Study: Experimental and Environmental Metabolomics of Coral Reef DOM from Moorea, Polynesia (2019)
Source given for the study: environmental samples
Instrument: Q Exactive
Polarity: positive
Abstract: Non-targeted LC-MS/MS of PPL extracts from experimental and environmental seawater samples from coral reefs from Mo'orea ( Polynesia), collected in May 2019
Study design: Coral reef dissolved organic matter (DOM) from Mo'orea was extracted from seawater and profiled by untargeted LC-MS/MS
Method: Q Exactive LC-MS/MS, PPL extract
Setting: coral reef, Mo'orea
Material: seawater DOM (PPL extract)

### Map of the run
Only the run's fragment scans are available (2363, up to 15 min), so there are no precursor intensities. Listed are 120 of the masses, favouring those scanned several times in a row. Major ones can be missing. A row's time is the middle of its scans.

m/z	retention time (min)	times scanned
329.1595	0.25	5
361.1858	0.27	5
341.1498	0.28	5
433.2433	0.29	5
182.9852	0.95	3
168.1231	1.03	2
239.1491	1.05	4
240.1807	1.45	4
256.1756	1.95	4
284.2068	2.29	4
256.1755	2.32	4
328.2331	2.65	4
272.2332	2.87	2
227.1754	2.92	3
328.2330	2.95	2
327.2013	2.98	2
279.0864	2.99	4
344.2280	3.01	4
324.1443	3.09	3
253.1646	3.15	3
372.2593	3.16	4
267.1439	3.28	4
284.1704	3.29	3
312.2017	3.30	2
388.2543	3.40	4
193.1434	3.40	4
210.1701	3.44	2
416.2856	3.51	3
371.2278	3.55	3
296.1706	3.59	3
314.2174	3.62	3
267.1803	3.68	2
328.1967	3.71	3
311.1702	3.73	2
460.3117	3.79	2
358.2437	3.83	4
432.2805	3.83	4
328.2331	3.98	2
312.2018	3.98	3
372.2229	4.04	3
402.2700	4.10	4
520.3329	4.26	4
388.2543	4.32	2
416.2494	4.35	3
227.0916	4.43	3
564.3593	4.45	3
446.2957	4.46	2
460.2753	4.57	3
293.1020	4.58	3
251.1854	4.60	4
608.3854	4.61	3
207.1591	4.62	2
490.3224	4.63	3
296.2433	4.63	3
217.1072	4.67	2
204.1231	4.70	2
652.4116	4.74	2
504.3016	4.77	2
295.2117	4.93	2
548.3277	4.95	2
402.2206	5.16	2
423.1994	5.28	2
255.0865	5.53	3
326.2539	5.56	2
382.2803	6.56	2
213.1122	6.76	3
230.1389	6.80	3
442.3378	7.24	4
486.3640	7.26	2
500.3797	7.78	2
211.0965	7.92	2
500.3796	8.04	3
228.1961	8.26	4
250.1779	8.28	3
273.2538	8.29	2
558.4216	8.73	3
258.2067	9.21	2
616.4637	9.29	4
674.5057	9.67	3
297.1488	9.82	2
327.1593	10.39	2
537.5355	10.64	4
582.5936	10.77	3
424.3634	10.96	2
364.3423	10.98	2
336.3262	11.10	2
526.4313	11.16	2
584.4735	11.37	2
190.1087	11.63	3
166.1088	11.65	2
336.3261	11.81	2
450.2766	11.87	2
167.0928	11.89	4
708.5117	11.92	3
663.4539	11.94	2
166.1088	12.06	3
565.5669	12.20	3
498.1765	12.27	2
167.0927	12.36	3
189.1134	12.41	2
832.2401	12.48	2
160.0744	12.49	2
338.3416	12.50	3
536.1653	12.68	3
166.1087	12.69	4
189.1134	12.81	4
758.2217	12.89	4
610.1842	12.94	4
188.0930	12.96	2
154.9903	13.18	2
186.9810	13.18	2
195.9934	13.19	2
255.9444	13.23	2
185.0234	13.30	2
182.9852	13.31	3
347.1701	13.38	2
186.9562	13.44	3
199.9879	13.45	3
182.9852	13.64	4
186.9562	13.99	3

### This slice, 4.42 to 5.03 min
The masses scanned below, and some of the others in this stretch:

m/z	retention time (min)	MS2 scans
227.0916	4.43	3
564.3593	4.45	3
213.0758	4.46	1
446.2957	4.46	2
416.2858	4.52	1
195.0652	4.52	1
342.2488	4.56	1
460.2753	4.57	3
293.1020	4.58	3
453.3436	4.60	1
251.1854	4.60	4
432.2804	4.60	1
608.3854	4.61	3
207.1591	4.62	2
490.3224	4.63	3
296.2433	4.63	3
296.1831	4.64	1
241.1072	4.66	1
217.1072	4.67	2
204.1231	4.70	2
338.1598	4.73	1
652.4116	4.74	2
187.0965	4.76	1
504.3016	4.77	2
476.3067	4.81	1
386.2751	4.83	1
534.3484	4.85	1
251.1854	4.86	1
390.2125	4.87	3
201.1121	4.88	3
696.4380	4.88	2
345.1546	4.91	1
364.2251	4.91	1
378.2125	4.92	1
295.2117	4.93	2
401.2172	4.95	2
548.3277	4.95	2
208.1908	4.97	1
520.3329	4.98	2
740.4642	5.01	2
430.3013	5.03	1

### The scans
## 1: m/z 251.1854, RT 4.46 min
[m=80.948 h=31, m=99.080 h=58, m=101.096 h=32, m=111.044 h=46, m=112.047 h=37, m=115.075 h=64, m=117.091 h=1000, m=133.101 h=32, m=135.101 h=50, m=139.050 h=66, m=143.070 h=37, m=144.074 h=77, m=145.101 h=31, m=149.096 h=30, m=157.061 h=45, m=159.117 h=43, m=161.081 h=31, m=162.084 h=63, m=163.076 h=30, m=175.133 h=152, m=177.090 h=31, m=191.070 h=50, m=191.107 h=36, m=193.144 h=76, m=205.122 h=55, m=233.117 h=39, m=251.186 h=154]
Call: Likely formula C12H26O5 ([M+H]+, ion C12H27O5+). Likely class: Organooxygen compounds.
Assigned peaks:
  251.186: C12H27O5+ (precursor)
  193.144: C9H21O4+ (loss of C3H6O)
  175.133: C9H19O3+ (loss of C3H8O2)
  135.101: C6H15O3+ (loss of C6H12O2)
  117.091: C6H13O2+ (loss of C6H14O3)
  115.075: C6H11O2+
  111.044: C6H7O2+
  99.080: C6H11O+
Candidates for C12H26O5 [M+H]+, with the chance of each:
  Tetrapropylene glycol, CC(O)COC(C)COC(C)COC(C)CO (16%)
  3-[3-[3-(3-hydroxypropoxy)propoxy]propoxy]propan-1-ol, OCCCOCCCOCCCOCCCO (7%)
  CC(O)COC(C)COCC(C)OCC(C)O (6%)
  CC(O)COCC(C)OC(C)COCC(C)O (4%)
  not listed (67%)

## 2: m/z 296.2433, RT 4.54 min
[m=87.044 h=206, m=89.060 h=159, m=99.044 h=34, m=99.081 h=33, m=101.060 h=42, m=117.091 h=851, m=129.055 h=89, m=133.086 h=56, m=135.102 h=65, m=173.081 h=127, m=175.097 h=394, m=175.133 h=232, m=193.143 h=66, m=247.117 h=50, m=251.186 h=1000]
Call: [M+NH4]+ of C14H30O5; best candidate, uncertain: CCOCC(C)OCC(C)OCC(C)OCC(C)O. Likely class: Organooxygen compounds.
Assigned peaks:
  251.186: C12H27O5+ (loss of C2H7N)
  193.143: C9H21O4+ (loss of C5H13NO)
  135.102: C6H15O3+ (loss of C8H19NO2)
  133.086: C6H13O3+
  129.055: C6H9O3+
  117.091: C6H13O2+
  101.060: C5H9O2+
  89.060: C4H9O2+
  87.044: C4H7O2+
Candidates for C14H30O5 [M+NH4]+, with the chance of each:
  CCOCC(C)OCC(C)OCC(C)OCC(C)O (59%)
  2-[2-[2-(2-ethoxypropoxy)propoxy]propoxy]propan-1-ol, CCOC(C)COC(C)COC(C)COC(C)CO (6%)
  not listed (35%)

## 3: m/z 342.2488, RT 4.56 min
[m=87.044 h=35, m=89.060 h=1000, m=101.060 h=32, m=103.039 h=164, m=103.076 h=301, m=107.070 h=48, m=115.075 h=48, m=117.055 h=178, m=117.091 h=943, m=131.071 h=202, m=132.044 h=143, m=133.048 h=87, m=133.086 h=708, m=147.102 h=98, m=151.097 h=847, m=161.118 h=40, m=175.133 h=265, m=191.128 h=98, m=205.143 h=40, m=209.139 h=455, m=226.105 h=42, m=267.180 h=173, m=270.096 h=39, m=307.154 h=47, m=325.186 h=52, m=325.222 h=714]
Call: Likely formula C15H32O7 ([M+NH4]+, ion C15H36NO7+). Likely class: Organooxygen compounds.
Assigned peaks:
  325.222: C15H33O7+ (loss of NH3)
  267.180: C12H27O6+ (loss of C3H9NO)
  209.139: C9H21O5+ (loss of C6H15NO2)
  175.133: C9H19O3+
  151.097: C6H15O4+ (loss of C9H21NO3)
  147.102: C7H15O3+
  133.086: C6H13O3+
  131.071: C6H11O3+
  117.091: C6H13O2+
  117.055: C5H9O3+
  115.075: C6H11O2+
  107.070: C4H11O3+
  103.076: C5H11O2+
  103.039: C4H7O3+
  89.060: C4H9O2+
Candidates for C15H32O7 [M+NH4]+, with the chance of each:
  OCCCOCCCOCCCOCCOCCOCCO (in silico) (6%)
  CC(O)COC(C)COC(C)COCCOCCOCCO (in silico) (4%)
  CC(CO)OCC(C)OCC(C)OCCOCCOCCO (in silico) (4%)
  not listed (86%)

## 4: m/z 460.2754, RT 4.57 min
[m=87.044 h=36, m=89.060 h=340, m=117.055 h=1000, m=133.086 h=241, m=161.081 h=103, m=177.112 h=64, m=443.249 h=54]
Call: Likely COC(=O)COCCOCCOCCOCCOCCOCCOCCOCCO (C19H38O11, [M+NH4]+). Likely class: Carboxylic acids and derivatives.
Assigned peaks:
  443.249: C19H39O11+ (loss of NH3)
  177.112: C8H17O4+
  161.081: C7H13O4+
  133.086: C6H13O3+
  117.055: C5H9O3+
  89.060: C4H9O2+
Candidates for C19H38O11 [M+NH4]+, with the chance of each:
  COC(=O)COCCOCCOCCOCCOCCOCCOCCOCCO (74%)
  O=C(O)CCOCCOCCOCCOCCOCCOCCOCCOCCO (5%)
  not listed (21%)

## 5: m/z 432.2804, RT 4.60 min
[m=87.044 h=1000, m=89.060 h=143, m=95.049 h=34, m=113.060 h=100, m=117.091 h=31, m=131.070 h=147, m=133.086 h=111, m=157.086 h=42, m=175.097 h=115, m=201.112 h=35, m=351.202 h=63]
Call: Likely Nonaethylene glycol, OCCOCCOCCOCCOCCOCCOCCOCCOCCO (C18H38O10, [M+NH4]+). Likely class: Organooxygen compounds.
Assigned peaks:
  351.202: C16H31O8+
  175.097: C8H15O4+
  157.086: C8H13O3+
  133.086: C6H13O3+
  131.070: C6H11O3+
  113.060: C6H9O2+
  89.060: C4H9O2+
  87.044: C4H7O2+
Candidates for C18H38O10 [M+NH4]+, with the chance of each:
  Nonaethylene glycol, OCCOCCOCCOCCOCCOCCOCCOCCOCCO (79%)
  not listed (21%)

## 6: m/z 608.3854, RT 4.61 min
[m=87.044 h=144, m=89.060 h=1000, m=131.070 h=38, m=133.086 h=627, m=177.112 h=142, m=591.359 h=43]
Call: Formula C26H54O14, ion [M+NH4]+. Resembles HO-PEG13-OH (OCCOCCOCCOCCOCCOCCOCCOCCOCCOCCOCCOCCOCCO) but not peak for peak; possibly an isomer.
Assigned peaks:
  177.112: C8H17O4+
  133.086: C6H13O3+
  89.060: C4H9O2+
  87.044: C4H7O2+

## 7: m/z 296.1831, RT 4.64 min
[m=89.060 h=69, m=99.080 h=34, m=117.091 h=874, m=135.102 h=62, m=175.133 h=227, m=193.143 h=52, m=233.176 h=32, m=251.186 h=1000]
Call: Best ion formula, uncertain: C14H27NNaO4+. This ion alone may not settle the call.
Assigned peaks:
  193.143: C9H21O4+ (loss of C5H6NNa)
  175.133: C9H19O3+ (loss of C5H8NNaO)
  135.102: C6H15O3+ (loss of C8H12NNaO)
  117.091: C6H13O2+ (loss of C8H14NNaO2)

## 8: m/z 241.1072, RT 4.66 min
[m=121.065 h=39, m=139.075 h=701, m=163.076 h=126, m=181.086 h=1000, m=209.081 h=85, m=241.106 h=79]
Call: Best ion formula, uncertain: C12H17O5+.
Assigned peaks:
  241.106: C12H17O5+ (precursor)
  209.081: C11H13O4+ (loss of CH4O)
  181.086: C10H13O3+ (loss of C2H4O2)
  163.076: C10H11O2+ (loss of C2H6O3)
  139.075: C8H11O2+ (loss of C4H6O3)

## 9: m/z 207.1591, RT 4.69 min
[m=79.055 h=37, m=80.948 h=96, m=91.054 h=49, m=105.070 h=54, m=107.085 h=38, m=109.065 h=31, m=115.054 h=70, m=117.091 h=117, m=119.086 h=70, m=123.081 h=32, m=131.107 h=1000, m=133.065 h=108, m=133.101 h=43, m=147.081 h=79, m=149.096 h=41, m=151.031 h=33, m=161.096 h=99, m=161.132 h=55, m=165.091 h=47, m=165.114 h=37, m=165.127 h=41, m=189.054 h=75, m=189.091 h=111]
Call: Likely formula C10H22O4 ([M+H]+, ion C10H23O4+). Likely class: Organooxygen compounds.
Assigned peaks:
  131.107: C7H15O2+ (loss of C3H8O2)
  119.086: C9H11+
  117.091: C6H13O2+ (loss of C4H10O2)
  105.070: C8H9+
  91.054: C7H7+
Candidates for C10H22O4 [M+H]+, with the chance of each:
  COCC(C)OCC(C)OCC(C)O (16%)
  3-[3-(3-methoxypropoxy)propoxy]propan-1-ol, COCCCOCCCOCCCO (4%)
  not listed (80%)

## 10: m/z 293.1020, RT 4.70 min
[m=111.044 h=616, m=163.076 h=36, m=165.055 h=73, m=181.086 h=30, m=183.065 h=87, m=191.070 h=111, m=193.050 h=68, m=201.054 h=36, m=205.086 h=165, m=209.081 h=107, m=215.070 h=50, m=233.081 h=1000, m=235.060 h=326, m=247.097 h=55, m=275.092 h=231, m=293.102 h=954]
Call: The ion is C15H17O6+.
Assigned peaks:
  293.102: C15H17O6+ (precursor)
  275.092: C15H15O5+ (loss of H2O)
  247.097: C14H15O4+ (loss of CH2O2)
  235.060: C12H11O5+ (loss of C3H6O)
  233.081: C13H13O4+ (loss of C2H4O2)
  215.070: C13H11O3+ (loss of C2H6O3)
  209.081: C11H13O4+ (loss of C4H4O2)
  205.086: C12H13O3+ (loss of C3H4O3)
  193.050: C10H9O4+ (loss of C5H8O2)
  191.070: C11H11O3+ (loss of C4H6O3)
  183.065: C9H11O4+ (loss of C6H6O2)
  165.055: C9H9O3+ (loss of C6H8O3)
  111.044: C6H7O2+ (loss of C9H10O4)

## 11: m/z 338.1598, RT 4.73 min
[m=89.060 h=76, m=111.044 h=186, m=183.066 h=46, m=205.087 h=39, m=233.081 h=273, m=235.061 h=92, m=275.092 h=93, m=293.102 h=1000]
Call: The ion is C17H24NO6+.
Assigned peaks:
  293.102: C15H17O6+ (loss of C2H7N)
  275.092: C15H15O5+
  235.061: C12H11O5+ (loss of C5H13NO)
  233.081: C13H13O4+ (loss of C4H11NO2)
  183.066: C9H11O4+ (loss of C8H13NO2)
  111.044: C6H7O2+
  89.060: C4H9O2+

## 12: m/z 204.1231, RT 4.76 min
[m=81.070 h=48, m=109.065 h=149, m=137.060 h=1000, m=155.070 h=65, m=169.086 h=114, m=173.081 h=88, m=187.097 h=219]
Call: The ion is C9H18NO4+.
Assigned peaks:
  187.097: C9H15O4+ (loss of NH3)
  173.081: C8H13O4+ (loss of CH5N)
  169.086: C9H13O3+ (loss of H2O + NH3)
  155.070: C8H11O3+
  137.060: C8H9O2+
  109.065: C7H9O+
  81.070: C6H9+ (loss of C3H9NO4)

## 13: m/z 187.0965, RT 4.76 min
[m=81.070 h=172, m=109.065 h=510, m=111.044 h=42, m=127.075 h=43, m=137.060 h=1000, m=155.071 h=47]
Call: The ion is C9H15O4+. Possibly formed in the source.
Assigned peaks:
  155.071: C8H11O3+ (loss of CH4O)
  137.060: C8H9O2+
  127.075: C7H11O2+ (loss of C2H4O2)
  111.044: C6H7O2+ (loss of C3H8O2)
  109.065: C7H9O+ (loss of C2H6O3)
  81.070: C6H9+ (loss of C3H6O4)

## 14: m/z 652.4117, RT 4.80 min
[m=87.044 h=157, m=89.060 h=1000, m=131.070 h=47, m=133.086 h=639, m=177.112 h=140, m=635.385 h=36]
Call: Formula C28H58O15, ion [M+NH4]+. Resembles HO-PEG14-OH (OCCOCCOCCOCCOCCOCCOCCOCCOCCOCCOCCOCCOCCOCCO) but not peak for peak; possibly an isomer.
Assigned peaks:
  635.385: C28H59O15+ (loss of NH3)
  177.112: C8H17O4+
  133.086: C6H13O3+
  131.070: C6H11O3+
  89.060: C4H9O2+
  87.044: C4H7O2+

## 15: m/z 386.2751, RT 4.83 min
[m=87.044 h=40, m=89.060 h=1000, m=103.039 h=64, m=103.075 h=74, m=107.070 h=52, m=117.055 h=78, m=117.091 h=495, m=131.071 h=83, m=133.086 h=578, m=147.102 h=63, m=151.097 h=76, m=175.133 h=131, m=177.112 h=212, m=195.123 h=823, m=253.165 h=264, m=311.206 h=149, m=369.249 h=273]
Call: Likely formula C17H36O8 ([M+NH4]+, ion C17H40NO8+). Likely class: Organooxygen compounds.
Assigned peaks:
  369.249: C17H37O8+ (loss of NH3)
  311.206: C14H31O7+ (loss of C3H9NO)
  253.165: C11H25O6+ (loss of C6H15NO2)
  195.123: C8H19O5+ (loss of C9H21NO3)
  177.112: C8H17O4+
  175.133: C9H19O3+
  151.097: C6H15O4+
  147.102: C7H15O3+
  133.086: C6H13O3+
  131.071: C6H11O3+
  117.091: C6H13O2+
  117.055: C5H9O3+
  107.070: C4H11O3+
  103.075: C5H11O2+
  103.039: C4H7O3+
  89.060: C4H9O2+
  87.044: C4H7O2+
Candidates for C17H36O8 [M+NH4]+, with the chance of each:
  CC(CO)OCC(C)OCC(C)OCCOCCOCCOCCO (in silico) (16%)
  not listed (84%)

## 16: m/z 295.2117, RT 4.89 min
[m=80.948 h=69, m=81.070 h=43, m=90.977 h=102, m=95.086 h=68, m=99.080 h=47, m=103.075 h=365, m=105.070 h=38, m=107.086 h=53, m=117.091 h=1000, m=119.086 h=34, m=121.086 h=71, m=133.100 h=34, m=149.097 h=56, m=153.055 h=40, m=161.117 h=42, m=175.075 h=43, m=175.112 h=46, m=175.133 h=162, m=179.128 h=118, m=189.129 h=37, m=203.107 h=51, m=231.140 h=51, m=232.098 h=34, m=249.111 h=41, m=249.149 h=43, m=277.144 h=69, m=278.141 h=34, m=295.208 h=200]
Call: Likely formula C14H30O6 ([M+H]+, ion C14H31O6+).
Assigned peaks:
  295.208: C14H31O6+ (precursor)
  179.128: C8H19O4+ (loss of C6H12O2)
  175.133: C9H19O3+ (loss of C5H12O3)
  161.117: C8H17O3+ (loss of C6H14O3)
  149.097: C10H13O+
  121.086: C5H13O3+ (loss of C9H18O3)
  117.091: C6H13O2+ (loss of C8H18O4)
  107.086: C8H11+
  103.075: C5H11O2+ (loss of C9H20O4)
  99.080: C6H11O+
  95.086: C7H11+
  81.070: C6H9+

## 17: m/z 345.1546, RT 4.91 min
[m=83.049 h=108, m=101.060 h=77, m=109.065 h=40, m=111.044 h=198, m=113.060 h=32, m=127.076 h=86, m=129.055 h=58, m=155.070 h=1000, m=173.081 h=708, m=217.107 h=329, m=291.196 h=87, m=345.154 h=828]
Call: The ion is C16H25O8+.
Assigned peaks:
  345.154: C16H25O8+ (precursor)
  217.107: C10H17O5+ (loss of C6H8O3)
  173.081: C8H13O4+ (loss of C8H12O4)
  155.070: C8H11O3+ (loss of C8H14O5)
  129.055: C6H9O3+
  127.076: C7H11O2+
  111.044: C6H7O2+
  101.060: C5H9O2+
  83.049: C5H7O+

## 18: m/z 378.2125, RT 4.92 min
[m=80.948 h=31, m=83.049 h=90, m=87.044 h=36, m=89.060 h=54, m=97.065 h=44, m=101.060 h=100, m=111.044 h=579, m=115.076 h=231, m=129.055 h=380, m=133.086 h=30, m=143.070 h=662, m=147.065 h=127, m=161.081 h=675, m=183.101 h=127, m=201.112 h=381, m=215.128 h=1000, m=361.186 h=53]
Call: Likely formula C17H28O8 ([M+NH4]+, ion C17H32NO8+). Likely class: Carboxylic acids and derivatives.
Assigned peaks:
  361.186: C17H29O8+ (loss of NH3)
  215.128: C11H19O4+ (loss of C6H13NO4)
  201.112: C10H17O4+ (loss of C7H15NO4)
  183.101: C10H15O3+ (loss of C7H17NO5)
  161.081: C7H13O4+
  147.065: C6H11O4+
  143.070: C7H11O3+
  129.055: C6H9O3+
  115.076: C6H11O2+
  111.044: C6H7O2+
  101.060: C5H9O2+
  97.065: C6H9O+
  89.060: C4H9O2+
  83.049: C5H7O+
Candidates for C17H28O8 [M+NH4]+, with the chance of each:
  COC(=O)CCCCC(=O)OCCCCOC(=O)CCCCC(=O)O (in silico) (7%)
  O=C(O)CCCCCC(=O)OCCCCOC(=O)CCCCC(=O)O (in silico) (4%)
  not listed (89%)

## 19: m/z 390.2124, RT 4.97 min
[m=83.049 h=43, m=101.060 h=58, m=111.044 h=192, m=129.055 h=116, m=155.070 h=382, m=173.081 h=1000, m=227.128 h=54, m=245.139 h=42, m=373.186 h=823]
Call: Likely formula C18H28O8 ([M+NH4]+, ion C18H32NO8+). Likely class: Carboxylic acids and derivatives.
Assigned peaks:
  373.186: C18H29O8+ (loss of NH3)
  245.139: C12H21O5+ (loss of C6H11NO3)
  227.128: C12H19O4+ (loss of C6H13NO4)
  173.081: C8H13O4+
  155.070: C8H11O3+
  129.055: C6H9O3+
  111.044: C6H7O2+
  101.060: C5H9O2+
  83.049: C5H7O+
Candidates for C18H28O8 [M+NH4]+, with the chance of each:
  O=C1CCCCC(=O)OCCOC(=O)CCCCC(=O)OCCCCO1 (in silico) (11%)
  not listed (89%)

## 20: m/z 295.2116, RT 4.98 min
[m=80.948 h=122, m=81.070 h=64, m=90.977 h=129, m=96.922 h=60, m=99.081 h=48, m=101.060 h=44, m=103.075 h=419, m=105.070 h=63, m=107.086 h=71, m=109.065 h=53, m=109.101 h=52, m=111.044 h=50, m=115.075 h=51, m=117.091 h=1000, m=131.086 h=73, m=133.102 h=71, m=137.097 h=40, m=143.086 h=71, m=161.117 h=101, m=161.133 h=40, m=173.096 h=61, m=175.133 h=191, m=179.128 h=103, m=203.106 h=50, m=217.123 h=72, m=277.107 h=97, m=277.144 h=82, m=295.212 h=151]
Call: Likely formula C14H30O6 ([M+H]+, ion C14H31O6+).
Assigned peaks:
  295.212: C14H31O6+ (precursor)
  179.128: C8H19O4+ (loss of C6H12O2)
  175.133: C9H19O3+ (loss of C5H12O3)
  161.133: C12H17+
  161.117: C8H17O3+ (loss of C6H14O3)
  143.086: C11H11+
  133.102: C10H13+
  131.086: C10H11+
  117.091: C6H13O2+ (loss of C8H18O4)
  115.075: C6H11O2+
  111.044: C6H7O2+
  109.101: C8H13+
  109.065: C7H9O+
  107.086: C8H11+
  105.070: C8H9+
  103.075: C5H11O2+ (loss of C9H20O4)
  101.060: C5H9O2+
  99.081: C6H11O+
  81.070: C6H9+

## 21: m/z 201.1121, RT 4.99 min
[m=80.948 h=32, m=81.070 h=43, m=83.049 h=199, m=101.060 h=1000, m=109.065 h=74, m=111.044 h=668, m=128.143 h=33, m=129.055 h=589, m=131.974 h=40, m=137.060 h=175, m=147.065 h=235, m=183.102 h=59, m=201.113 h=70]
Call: The ion is C10H17O4+. Possibly formed in the source.
Assigned peaks:
  201.113: C10H17O4+ (precursor)
  183.102: C10H15O3+ (loss of H2O)
  147.065: C6H11O4+ (loss of C4H6)
  137.060: C8H9O2+
  129.055: C6H9O3+ (loss of C4H8O)
  111.044: C6H7O2+ (loss of C4H10O2)
  109.065: C7H9O+ (loss of C3H8O3)
  101.060: C5H9O2+ (loss of C5H8O2)
  83.049: C5H7O+ (loss of C5H10O3)
  81.070: C6H9+ (loss of C4H8O4)

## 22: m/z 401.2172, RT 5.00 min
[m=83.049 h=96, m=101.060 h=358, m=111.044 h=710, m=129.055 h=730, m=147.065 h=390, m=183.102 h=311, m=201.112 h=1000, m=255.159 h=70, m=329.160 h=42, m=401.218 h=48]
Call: The ion is C20H33O8+. Likely class: Carboxylic acids and derivatives.
Assigned peaks:
  401.218: C20H33O8+ (precursor)
  329.160: C16H25O7+ (loss of C4H8O)
  255.159: C14H23O4+ (loss of C6H10O4)
  201.112: C10H17O4+
  183.102: C10H15O3+
  147.065: C6H11O4+
  129.055: C6H9O3+
  111.044: C6H7O2+
  101.060: C5H9O2+
  83.049: C5H7O+

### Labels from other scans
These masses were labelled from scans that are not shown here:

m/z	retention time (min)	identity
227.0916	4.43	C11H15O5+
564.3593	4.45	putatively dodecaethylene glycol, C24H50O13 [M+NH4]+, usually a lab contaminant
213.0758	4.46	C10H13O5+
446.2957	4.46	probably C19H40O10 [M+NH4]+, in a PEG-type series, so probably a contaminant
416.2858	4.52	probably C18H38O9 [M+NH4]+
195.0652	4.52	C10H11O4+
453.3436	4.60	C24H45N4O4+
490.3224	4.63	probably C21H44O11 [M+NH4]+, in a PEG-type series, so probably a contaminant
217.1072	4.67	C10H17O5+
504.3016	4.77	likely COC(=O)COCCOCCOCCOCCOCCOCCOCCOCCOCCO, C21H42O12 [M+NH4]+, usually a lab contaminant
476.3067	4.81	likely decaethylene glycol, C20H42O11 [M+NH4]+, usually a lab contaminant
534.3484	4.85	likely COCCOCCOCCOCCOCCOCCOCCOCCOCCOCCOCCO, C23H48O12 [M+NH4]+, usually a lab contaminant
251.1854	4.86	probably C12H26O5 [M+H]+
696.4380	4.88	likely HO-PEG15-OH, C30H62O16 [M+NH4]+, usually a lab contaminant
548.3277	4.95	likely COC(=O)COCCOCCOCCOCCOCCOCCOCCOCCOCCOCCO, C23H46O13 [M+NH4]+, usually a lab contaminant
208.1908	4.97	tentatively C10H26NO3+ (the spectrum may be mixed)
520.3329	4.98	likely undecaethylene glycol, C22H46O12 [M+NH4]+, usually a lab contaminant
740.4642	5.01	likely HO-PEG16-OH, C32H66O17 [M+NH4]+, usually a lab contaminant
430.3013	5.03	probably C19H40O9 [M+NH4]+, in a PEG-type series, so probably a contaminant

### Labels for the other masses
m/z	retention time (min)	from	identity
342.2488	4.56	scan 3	probably C15H32O7 [M+NH4]+, in a PEG-type series, so probably a contaminant
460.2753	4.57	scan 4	likely COC(=O)COCCOCCOCCOCCOCCOCCOCCOCCO, C19H38O11 [M+NH4]+, usually a lab contaminant
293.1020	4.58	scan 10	C15H17O6+
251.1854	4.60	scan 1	probably C12H26O5 [M+H]+
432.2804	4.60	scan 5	likely Nonaethylene glycol, C18H38O10 [M+NH4]+, usually a lab contaminant
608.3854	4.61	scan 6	tentatively HO-PEG13-OH or an isomer, C26H54O14 [M+NH4]+, usually a lab contaminant
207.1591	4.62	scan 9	probably C10H22O4 [M+H]+
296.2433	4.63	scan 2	tentatively CCOCC(C)OCC(C)OCC(C)OCC(C)O, C14H30O5 [M+NH4]+, usually a lab contaminant
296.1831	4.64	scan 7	tentatively C14H27NNaO4+
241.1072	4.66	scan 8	tentatively C12H17O5+
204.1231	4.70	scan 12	C9H18NO4+
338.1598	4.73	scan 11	C17H24NO6+
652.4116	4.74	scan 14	tentatively HO-PEG14-OH or an isomer, C28H58O15 [M+NH4]+, usually a lab contaminant
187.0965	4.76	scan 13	C9H15O4+
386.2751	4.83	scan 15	probably C17H36O8 [M+NH4]+, in a PEG-type series, so probably a contaminant
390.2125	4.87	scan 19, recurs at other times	probably C18H28O8 [M+NH4]+ (perhaps background, or a peak's tail)
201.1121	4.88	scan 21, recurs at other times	C10H17O4+ (perhaps background, or a peak's tail)
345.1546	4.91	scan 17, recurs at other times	C16H25O8+ (perhaps background, or a peak's tail)
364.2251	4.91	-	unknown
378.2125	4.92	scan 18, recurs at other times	probably C17H28O8 [M+NH4]+ (perhaps background, or a peak's tail)
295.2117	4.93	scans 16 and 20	probably C14H30O6 [M+H]+
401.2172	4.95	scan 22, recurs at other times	C20H33O8+ (perhaps background, or a peak's tail)